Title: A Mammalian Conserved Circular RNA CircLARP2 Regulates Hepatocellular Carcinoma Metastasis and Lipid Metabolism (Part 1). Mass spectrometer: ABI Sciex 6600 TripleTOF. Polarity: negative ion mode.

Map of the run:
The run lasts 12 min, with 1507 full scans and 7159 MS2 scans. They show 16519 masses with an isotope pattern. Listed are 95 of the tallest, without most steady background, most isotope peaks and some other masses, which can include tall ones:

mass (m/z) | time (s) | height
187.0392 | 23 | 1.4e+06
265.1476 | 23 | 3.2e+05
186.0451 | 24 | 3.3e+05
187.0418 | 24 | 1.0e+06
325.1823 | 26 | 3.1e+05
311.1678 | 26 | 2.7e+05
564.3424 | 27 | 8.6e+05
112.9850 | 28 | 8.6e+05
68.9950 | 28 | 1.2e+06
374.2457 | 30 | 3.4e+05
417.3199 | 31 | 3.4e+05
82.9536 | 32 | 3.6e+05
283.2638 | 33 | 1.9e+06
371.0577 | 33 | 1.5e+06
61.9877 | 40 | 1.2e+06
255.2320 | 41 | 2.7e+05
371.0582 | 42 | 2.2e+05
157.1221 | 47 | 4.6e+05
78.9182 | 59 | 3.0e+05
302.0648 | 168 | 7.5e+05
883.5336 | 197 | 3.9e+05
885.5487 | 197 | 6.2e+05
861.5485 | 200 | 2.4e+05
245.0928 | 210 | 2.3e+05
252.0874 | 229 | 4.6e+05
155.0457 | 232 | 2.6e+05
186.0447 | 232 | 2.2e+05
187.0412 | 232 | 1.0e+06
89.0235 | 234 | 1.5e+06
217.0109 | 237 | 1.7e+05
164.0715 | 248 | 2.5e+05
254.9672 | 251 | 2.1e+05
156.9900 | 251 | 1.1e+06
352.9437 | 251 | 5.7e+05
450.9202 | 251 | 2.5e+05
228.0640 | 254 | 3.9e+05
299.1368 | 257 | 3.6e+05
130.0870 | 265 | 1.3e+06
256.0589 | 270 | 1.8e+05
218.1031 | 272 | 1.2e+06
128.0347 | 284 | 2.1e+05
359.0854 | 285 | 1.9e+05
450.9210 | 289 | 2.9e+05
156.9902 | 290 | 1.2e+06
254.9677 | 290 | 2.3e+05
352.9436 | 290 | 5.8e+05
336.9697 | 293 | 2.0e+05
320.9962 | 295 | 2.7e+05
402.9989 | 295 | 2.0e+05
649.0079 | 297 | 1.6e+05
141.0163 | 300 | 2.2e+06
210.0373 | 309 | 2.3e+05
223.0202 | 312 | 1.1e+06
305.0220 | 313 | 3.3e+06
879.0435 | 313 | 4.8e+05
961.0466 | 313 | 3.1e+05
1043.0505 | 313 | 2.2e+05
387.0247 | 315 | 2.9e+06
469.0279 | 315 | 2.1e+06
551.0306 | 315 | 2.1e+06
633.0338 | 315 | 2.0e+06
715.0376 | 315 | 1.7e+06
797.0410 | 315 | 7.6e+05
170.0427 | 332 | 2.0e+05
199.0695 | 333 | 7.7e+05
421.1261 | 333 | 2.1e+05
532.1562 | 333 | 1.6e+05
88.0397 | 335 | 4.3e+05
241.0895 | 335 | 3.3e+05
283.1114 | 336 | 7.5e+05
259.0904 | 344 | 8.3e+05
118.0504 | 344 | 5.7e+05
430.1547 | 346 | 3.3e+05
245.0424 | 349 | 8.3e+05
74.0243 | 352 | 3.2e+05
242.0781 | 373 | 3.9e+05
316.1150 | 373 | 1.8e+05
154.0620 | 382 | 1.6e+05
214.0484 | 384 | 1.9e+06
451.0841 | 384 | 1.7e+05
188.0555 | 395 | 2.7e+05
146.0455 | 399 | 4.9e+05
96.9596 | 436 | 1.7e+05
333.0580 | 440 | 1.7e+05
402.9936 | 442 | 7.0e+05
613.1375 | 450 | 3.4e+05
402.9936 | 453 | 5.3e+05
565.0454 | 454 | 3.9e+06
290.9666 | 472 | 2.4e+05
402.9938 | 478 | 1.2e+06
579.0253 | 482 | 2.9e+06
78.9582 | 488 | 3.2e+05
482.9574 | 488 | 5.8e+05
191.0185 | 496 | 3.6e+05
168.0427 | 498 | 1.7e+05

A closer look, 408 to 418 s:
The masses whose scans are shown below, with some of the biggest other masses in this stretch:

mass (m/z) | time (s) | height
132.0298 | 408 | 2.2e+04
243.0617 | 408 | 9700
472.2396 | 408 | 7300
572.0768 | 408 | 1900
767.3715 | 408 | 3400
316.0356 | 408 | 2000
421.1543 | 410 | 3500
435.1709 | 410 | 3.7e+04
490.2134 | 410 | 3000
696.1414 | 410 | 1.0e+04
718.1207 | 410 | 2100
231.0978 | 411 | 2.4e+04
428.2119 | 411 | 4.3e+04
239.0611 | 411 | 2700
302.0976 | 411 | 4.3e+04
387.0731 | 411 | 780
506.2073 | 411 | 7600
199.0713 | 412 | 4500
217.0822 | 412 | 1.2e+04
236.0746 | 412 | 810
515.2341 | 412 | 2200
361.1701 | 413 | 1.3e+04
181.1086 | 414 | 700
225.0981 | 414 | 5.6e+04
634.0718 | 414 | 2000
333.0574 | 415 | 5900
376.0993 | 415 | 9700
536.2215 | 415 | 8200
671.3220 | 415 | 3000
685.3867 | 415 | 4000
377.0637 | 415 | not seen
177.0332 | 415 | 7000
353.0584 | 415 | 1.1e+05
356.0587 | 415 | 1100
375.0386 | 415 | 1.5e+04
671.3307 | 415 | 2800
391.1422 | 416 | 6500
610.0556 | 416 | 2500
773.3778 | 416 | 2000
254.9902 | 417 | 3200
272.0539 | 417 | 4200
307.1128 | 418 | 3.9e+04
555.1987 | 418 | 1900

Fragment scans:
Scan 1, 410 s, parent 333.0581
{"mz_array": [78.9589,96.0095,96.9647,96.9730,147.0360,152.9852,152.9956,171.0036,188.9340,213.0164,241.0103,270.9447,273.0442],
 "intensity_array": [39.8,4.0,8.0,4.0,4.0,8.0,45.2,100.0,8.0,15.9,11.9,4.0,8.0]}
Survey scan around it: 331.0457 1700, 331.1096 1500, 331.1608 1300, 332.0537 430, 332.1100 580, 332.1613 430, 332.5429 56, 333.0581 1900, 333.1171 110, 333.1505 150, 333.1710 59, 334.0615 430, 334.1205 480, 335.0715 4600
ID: The ion is C9H18O11P-. (p = 0.93).
Peak formulas, by exact mass: 241.0103 = C6H10O8P- loss of C3H8O3 | 213.0164 = C5H10O7P- loss of C4H8O4 | 152.9956 = C3H6O5P- loss of C6H12O6 | 78.9589 = O3P-

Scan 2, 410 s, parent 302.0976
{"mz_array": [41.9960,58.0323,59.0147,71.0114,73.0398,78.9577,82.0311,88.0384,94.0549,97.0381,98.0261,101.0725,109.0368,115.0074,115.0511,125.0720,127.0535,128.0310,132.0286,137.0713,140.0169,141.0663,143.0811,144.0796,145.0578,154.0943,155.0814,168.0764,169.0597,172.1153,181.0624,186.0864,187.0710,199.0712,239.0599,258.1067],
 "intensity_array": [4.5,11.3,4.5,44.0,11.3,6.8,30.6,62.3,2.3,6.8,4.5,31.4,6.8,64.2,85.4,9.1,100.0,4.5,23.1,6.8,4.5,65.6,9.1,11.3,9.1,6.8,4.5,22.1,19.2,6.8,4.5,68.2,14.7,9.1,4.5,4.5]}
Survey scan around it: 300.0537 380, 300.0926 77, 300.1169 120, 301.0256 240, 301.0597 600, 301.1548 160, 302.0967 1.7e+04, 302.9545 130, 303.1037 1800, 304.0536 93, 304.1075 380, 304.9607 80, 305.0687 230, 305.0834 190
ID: Ion C11H16N3O7-, likely [M-H]- of C11H17N3O7; structure open. (p = 1.00). Likely class: Carboxylic acids and derivatives.
Ranked candidates for C11H17N3O7 [M-H]-: CC(=O)NC(CCC(N)=O)C(=O)NC(CC(=O)O)C(=O)O (in silico), p=21% | something else, p=79%
Peak formulas, by exact mass: 258.1067 = C10H16N3O5- loss of CO2 | 199.0712 = C8H11N2O4- loss of C3H5NO3 | 187.0710 = C7H11N2O4- loss of C4H5NO3 | 186.0864 = C7H12N3O3- loss of C4H4O4 | 181.0624 = C8H9N2O3- loss of C3H7NO4 | 169.0597 = C7H9N2O3- loss of C4H7NO4 | 168.0764 = C7H10N3O2- loss of C4H6O5 | 155.0814 = C7H11N2O2- loss of C4H5NO5 | 143.0811 = C6H11N2O2- loss of C5H5NO5 | 141.0663 = C6H9N2O2- loss of C5H7NO5 | 137.0713 = C7H9N2O- loss of C4H7NO6 | 132.0286 = C4H6NO4- loss of C7H10N2O3 | 127.0535 = C10H7- | 125.0720 = C6H9N2O- loss of C5H7NO6 | 115.0511 = C4H7N2O2- loss of C7H9NO5 | 101.0725 = C4H9N2O- | 73.0398 = C2H5N2O- | 59.0147 = C2H3O2-

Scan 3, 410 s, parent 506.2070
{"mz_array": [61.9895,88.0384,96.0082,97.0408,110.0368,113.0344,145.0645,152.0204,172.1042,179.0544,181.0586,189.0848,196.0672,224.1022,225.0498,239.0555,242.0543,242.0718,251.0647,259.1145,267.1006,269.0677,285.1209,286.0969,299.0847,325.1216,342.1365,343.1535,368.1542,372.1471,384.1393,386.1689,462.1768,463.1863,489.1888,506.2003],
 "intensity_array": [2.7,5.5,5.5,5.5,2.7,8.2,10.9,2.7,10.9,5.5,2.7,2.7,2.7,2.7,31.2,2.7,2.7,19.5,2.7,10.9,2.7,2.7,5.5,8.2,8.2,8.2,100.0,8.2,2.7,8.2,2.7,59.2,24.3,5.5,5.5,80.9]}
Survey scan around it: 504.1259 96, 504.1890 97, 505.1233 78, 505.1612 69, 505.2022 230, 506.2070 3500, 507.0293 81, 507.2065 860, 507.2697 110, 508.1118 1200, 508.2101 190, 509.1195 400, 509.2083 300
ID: Low-mass fragments fit 113.0344 C4H5N2O2-, 97.0408 C4H5N2O-.

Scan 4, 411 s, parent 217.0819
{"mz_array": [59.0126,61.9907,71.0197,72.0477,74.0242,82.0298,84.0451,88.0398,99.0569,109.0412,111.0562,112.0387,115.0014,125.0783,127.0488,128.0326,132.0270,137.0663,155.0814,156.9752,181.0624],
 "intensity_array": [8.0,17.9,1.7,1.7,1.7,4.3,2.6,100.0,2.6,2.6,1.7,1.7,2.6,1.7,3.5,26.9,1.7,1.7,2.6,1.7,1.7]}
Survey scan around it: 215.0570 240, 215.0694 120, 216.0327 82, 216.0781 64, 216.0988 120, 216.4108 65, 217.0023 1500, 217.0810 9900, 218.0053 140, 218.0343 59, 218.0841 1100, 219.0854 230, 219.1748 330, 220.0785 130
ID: The ion is C8H13N2O5-. (p = 1.00). Likely class: Carboxylic acids and derivatives.
Peak formulas, by exact mass: 88.0398 = C3H6NO2- loss of C5H7NO3 | 82.0298 = C4H4NO- loss of C4H9NO4 | 59.0126 = C2H3O2- loss of C6H10N2O3

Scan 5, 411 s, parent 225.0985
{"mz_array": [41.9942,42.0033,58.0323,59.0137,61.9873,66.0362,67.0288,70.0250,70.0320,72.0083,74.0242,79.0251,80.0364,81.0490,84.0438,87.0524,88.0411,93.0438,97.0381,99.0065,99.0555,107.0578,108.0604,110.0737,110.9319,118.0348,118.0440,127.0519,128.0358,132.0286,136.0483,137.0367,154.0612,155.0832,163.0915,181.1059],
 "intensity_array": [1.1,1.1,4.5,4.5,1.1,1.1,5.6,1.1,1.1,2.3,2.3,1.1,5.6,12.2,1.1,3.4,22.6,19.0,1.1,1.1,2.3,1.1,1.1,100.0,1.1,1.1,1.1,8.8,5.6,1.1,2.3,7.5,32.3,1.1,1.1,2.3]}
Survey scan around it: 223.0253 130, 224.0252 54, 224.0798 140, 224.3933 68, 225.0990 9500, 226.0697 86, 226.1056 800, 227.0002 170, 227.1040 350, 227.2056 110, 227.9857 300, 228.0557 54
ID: The ion is C9H13N4O3-. (p = 1.00). Likely class: Carboxylic acids and derivatives.
Peak formulas, by exact mass: 154.0612 = C6H8N3O2- loss of C3H5NO | 128.0358 = C5H6NO3- loss of C4H7N3 | 127.0519 = C5H7N2O2- loss of C4H6N2O | 88.0411 = C3H6NO2- loss of C6H7N3O | 80.0364 = CH6NO3- loss of C8H7N3 | 67.0288 = C3H3N2- loss of C6H10N2O3 | 59.0137 = C2H3O2- loss of C7H10N4O

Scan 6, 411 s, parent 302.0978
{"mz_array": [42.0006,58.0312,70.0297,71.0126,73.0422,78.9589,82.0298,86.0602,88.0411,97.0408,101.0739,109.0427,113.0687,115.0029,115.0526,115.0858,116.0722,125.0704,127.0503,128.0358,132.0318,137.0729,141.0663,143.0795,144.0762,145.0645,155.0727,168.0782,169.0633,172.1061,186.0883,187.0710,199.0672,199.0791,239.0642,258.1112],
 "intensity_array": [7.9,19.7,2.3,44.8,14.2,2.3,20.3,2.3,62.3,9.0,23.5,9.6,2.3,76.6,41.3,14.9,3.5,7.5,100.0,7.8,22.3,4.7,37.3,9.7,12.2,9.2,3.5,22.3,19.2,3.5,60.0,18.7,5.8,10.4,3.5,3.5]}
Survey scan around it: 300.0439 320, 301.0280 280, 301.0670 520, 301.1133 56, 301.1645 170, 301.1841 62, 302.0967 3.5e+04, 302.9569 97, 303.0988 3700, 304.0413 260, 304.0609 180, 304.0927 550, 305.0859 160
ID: Ion C11H16N3O7-, likely [M-H]- of C11H17N3O7; structure open. (p = 0.99). Likely class: Carboxylic acids and derivatives.
Ranked candidates for C11H17N3O7 [M-H]-: CC(=O)NC(CCC(N)=O)C(=O)NC(CC(=O)O)C(=O)O (in silico), p=21% | something else, p=79%
Peak formulas, by exact mass: 187.0710 = C7H11N2O4- loss of C4H5NO3 | 186.0883 = C7H12N3O3- loss of C4H4O4 | 168.0782 = C7H10N3O2- loss of C4H6O5 | 145.0645 = C10H9O- loss of CH7N3O6 | 144.0762 = C5H10N3O2- loss of C6H6O5 | 141.0663 = C6H9N2O2- loss of C5H7NO5 | 137.0729 = C7H9N2O- loss of C4H7NO6 | 128.0358 = C5H6NO3- loss of C6H10N2O4 | 127.0503 = C5H7N2O2- loss of C6H9NO5 | 125.0704 = C6H9N2O- loss of C5H7NO6 | 115.0858 = C5H11N2O- loss of C6H5NO6 | 115.0029 = C4H3O4- loss of C7H13N3O3 | 97.0408 = C4H5N2O- | 88.0411 = C3H6NO2- | 82.0298 = C4H4NO- | 71.0126 = C3H3O2-

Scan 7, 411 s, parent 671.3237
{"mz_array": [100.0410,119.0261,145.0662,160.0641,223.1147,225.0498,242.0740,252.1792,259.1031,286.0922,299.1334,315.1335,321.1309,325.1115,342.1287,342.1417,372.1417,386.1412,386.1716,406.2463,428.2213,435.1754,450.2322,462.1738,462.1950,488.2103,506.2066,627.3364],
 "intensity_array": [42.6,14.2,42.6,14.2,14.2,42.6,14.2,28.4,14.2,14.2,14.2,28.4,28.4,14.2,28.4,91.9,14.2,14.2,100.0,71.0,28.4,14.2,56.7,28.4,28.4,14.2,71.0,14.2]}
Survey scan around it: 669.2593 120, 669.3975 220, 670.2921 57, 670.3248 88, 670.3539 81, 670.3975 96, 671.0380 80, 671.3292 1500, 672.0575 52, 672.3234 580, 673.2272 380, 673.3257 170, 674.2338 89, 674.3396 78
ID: Neutral losses: CO2 to 627.3364. Low-mass fragments fit 100.0410 C4H6NO2-.

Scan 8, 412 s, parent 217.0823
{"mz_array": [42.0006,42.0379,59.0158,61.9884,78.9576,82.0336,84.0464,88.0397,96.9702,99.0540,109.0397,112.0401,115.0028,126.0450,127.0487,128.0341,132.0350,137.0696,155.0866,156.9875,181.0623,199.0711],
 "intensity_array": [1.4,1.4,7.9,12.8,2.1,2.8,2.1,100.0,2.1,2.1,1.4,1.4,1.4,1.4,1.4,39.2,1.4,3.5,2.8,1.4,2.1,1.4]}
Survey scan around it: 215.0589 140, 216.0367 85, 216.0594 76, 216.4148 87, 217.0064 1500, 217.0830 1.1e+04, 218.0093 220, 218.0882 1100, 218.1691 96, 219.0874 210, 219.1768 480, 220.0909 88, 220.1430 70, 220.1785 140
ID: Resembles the [M-H]- spectrum of Glu-Gln (NC(=O)CCC(NC(=O)C(N)CCC(=O)O)C(=O)O, m/z 274.1045); the precursor differs by -C2H3NO. So [M-H]- of C8H14N2O5. The formula is firmer than the structure.
Peak formulas, by exact mass: 199.0711 = C8H11N2O4- loss of H2O | 181.0623 = C8H9N2O3- loss of 2 H2O | 128.0341 = C5H6NO3- loss of C3H7NO2 | 109.0397 = C5H5N2O- loss of C3H8O4 | 88.0397 = C3H6NO2- loss of C5H7NO3 | 84.0464 = C4H6NO- loss of C4H7NO4

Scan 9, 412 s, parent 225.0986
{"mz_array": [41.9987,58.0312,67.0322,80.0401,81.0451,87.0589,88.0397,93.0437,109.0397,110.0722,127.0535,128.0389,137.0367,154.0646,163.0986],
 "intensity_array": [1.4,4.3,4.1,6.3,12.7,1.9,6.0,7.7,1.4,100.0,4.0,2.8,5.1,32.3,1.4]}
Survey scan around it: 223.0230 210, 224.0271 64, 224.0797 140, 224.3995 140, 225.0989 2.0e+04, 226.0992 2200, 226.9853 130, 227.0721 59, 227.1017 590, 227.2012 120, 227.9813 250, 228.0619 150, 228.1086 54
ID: The ion is C9H13N4O3-. (p = 1.00). Likely class: Carboxylic acids and derivatives.
Peak formulas, by exact mass: 110.0722 = C5H8N3- loss of C4H5NO3 | 88.0397 = C3H6NO2- loss of C6H7N3O | 81.0451 = C4H5N2- loss of C5H8N2O3

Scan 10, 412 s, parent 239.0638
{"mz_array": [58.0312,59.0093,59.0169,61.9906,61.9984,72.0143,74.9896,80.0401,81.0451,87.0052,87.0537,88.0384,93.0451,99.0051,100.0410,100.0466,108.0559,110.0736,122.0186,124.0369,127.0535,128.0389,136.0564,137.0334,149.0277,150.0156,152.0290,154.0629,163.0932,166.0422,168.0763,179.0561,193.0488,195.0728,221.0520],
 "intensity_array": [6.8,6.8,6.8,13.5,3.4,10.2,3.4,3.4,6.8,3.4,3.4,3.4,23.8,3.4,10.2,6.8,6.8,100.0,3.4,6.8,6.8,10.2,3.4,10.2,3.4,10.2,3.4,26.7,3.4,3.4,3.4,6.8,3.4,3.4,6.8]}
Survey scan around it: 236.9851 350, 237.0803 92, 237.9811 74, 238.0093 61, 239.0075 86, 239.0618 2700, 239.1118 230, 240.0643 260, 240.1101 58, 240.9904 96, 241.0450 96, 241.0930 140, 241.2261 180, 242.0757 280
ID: The ion is C8H12N2NaO5-. Another ion of the same compound would help confirm this. (p = 0.93).
Peak formulas, by exact mass: 221.0520 = C8H10N2NaO4- loss of H2O | 150.0156 = C5H5NNaO3- loss of C3H7NO2 | 137.0334 = C4H6N2NaO2- loss of C4H6O3 | 124.0369 = C4H7NNaO2- loss of C4H5NO3 | 100.0410 = C4H6NO2- loss of C4H6NNaO3 | 93.0451 = C5H5N2- loss of C3H7NaO5 | 81.0451 = C4H5N2- loss of C4H7NaO5

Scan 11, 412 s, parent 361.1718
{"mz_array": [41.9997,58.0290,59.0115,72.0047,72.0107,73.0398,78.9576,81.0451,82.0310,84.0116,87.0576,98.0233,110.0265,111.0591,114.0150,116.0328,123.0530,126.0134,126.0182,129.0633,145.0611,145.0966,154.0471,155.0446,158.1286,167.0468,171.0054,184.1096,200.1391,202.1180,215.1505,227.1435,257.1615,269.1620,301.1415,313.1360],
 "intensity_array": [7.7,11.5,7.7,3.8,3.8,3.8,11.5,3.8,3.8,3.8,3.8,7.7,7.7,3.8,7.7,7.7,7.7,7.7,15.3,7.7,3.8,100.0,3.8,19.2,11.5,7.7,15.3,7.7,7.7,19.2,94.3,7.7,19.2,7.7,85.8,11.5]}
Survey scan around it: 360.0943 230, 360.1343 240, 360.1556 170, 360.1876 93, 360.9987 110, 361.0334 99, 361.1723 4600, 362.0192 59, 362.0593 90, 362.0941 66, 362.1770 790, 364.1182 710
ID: Ion C14H25N4O7-, likely [M-H]- of C14H26N4O7; structure open. This scan alone may not settle the call. (p = 0.77).
Peak formulas, by exact mass: 301.1415 = C13H21N2O6- loss of CH4N2O | 257.1615 = C11H21N4O3- loss of C3H4O4 | 215.1505 = C9H19N4O2- loss of C5H6O5 | 202.1180 = C8H16N3O3- loss of C6H9NO4 | 200.1391 = C9H18N3O2- loss of C5H7NO5 | 171.0054 = C5H3N2O5- loss of C9H22N2O2 | 167.0468 = C7H7N2O3- loss of C7H18N2O4 | 158.1286 = C7H16N3O- | 155.0446 = C6H7N2O3- | 145.0966 = C6H13N2O2- | 126.0182 = C5H4NO3- | 58.0290 = C2H4NO- | 41.9997 = CNO-

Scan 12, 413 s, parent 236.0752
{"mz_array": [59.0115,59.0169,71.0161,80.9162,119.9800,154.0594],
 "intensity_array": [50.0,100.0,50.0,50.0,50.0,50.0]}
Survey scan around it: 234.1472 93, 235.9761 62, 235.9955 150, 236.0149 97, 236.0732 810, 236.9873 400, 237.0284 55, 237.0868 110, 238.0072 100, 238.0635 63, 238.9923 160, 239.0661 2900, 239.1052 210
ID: Ion formula probably C8H14NO7-. Another ion of the same compound would help confirm this. Some main peaks are unassigned, so the spectrum may be mixed.

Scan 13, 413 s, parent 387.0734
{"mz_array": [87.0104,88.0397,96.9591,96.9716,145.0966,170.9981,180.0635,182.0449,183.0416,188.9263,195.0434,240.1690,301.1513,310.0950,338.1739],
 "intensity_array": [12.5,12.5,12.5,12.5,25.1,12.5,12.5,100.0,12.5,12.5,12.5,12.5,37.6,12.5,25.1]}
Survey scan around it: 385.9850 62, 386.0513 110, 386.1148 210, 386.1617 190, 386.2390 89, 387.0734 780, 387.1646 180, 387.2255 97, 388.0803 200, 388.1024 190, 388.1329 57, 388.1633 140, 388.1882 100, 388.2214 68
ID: Low-mass fragments fit 145.0966 C6H13N2O2-, 88.0397 C3H6NO2-.

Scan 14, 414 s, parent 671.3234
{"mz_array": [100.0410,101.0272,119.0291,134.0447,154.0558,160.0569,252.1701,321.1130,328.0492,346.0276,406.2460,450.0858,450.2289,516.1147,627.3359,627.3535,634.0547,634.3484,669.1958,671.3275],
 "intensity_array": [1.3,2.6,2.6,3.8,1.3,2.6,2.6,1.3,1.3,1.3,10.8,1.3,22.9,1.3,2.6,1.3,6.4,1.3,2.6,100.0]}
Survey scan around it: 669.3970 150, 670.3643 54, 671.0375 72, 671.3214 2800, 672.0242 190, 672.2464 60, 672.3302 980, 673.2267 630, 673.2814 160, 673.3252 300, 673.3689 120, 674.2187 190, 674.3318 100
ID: Neutral losses: CO2 to 627.3359. Low-mass fragments fit 100.0410 C4H6NO2-.

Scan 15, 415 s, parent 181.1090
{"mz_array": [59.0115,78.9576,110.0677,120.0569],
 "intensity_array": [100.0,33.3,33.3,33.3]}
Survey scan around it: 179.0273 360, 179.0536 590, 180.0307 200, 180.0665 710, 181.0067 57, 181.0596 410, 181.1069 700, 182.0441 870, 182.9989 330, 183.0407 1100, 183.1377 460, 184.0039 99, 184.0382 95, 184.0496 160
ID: Ion C8H13N4O-, likely [M-H]- of C8H14N4O; structure open. This scan alone may not settle the call. (p = 0.79) The spectrum may be mixed.
Ranked candidates for C8H14N4O [M-H]-: Carcinine, NCCC(=O)NCCc1c[nH]cn1, p=35% | something else, p=65%
Peak formulas, by exact mass: 120.0569 = C6H6N3- loss of C2H7NO

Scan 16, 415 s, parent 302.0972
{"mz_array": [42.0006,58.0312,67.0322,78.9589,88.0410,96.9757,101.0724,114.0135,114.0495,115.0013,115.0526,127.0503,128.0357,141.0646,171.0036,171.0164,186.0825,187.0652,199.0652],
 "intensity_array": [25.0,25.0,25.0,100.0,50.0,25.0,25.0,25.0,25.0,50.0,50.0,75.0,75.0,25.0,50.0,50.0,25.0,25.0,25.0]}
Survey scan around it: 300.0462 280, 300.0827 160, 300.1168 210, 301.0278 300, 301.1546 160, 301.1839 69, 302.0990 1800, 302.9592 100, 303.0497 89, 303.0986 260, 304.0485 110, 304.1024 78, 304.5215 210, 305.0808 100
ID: The ion is C11H16N3O7-. This scan alone may not settle the call.

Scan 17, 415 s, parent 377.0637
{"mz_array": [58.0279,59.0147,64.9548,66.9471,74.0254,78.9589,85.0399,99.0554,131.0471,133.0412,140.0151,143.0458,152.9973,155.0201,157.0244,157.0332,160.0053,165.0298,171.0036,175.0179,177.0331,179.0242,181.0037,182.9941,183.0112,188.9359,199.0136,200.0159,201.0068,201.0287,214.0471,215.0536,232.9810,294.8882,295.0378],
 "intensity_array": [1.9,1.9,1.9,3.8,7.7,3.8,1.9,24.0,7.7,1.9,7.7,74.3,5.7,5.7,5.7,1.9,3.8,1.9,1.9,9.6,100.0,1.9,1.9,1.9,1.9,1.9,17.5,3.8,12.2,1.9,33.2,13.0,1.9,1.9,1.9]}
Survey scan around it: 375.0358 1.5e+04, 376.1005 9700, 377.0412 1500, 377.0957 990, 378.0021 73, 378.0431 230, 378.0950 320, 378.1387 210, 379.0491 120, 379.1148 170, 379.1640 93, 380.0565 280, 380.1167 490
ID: Candidate ion formulas, none certain: C13H17N2O9S- 0.23. Low-mass fragments fit 74.0254 C2H4NO2-.

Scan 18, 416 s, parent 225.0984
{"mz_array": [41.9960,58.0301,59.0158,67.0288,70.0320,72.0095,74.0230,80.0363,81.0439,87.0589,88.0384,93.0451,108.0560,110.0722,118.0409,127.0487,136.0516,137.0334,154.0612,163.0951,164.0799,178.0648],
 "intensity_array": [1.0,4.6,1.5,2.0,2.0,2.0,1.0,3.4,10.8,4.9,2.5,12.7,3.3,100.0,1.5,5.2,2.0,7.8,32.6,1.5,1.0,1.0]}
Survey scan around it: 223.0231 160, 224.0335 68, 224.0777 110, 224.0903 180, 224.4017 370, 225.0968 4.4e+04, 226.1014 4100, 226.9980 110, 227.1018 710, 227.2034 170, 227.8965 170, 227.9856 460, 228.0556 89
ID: The ion is C9H13N4O3-. (p = 1.00).
Peak formulas, by exact mass: 154.0612 = C6H8N3O2- loss of C3H5NO | 110.0722 = C5H8N3- loss of C4H5NO3 | 93.0451 = C5H5N2- loss of C4H8N2O3 | 58.0301 = C2H4NO- loss of C7H9N3O2

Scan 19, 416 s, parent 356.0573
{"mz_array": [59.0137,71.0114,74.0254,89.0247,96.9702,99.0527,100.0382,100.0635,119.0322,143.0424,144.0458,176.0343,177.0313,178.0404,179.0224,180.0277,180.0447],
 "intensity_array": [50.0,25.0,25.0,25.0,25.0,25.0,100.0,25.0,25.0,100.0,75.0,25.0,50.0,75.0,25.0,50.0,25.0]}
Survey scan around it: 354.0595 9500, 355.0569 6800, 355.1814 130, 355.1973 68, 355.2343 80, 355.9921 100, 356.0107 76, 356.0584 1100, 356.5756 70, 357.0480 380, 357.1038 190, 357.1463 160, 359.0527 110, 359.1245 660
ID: Low-mass fragments fit 74.0254 C2H4NO2-, 59.0137 C2H3O2-. Often a marker: 74.0254 (glycinate); isomers are possible.

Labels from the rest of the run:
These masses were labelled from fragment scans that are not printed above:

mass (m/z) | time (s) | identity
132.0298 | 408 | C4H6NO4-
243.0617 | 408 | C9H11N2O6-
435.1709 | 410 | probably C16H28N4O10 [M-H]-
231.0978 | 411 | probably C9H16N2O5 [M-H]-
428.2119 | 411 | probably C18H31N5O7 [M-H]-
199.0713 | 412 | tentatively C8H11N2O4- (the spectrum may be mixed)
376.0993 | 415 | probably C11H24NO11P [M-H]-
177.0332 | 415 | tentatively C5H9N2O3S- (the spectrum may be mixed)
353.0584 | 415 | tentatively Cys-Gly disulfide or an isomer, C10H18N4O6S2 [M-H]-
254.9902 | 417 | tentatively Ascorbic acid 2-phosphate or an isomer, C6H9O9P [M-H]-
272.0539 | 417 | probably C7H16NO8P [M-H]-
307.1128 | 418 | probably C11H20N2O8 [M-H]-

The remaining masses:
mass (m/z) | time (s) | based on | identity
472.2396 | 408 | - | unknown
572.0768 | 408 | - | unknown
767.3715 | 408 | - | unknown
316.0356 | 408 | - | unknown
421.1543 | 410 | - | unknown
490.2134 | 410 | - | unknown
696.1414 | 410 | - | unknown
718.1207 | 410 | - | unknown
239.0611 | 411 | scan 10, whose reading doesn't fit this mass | unknown
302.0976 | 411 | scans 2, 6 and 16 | probably C11H17N3O7 [M-H]-
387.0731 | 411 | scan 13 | unknown
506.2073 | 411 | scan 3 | unknown
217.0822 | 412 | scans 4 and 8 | probably C8H14N2O5 [M-H]-
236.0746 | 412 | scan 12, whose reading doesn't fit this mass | unknown
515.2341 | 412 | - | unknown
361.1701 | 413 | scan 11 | probably C14H26N4O7 [M-H]-
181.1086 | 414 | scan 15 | probably C8H14N4O [M-H]- (the spectrum may be mixed)
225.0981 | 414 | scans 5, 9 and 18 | C9H13N4O3-
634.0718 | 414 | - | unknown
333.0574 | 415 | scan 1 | C9H18O11P-
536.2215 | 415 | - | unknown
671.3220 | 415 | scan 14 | unknown
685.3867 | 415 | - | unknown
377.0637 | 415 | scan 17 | unknown
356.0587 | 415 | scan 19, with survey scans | probably an isotope peak of 353.0584
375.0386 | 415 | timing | probably [M+Na-2H]- of the molecule that gives 353.0584 (tentatively Cys-Gly disulfide or an isomer)
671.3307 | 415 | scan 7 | unknown
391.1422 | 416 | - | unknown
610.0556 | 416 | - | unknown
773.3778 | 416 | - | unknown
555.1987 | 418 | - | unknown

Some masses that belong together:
- At 415 s, 2 masses probably come from one molecule, tentatively Cys-Gly disulfide or an isomer (C10H18N4O6S2): 353.0584 [M-H]- and 375.0386 [M+Na-2H]-.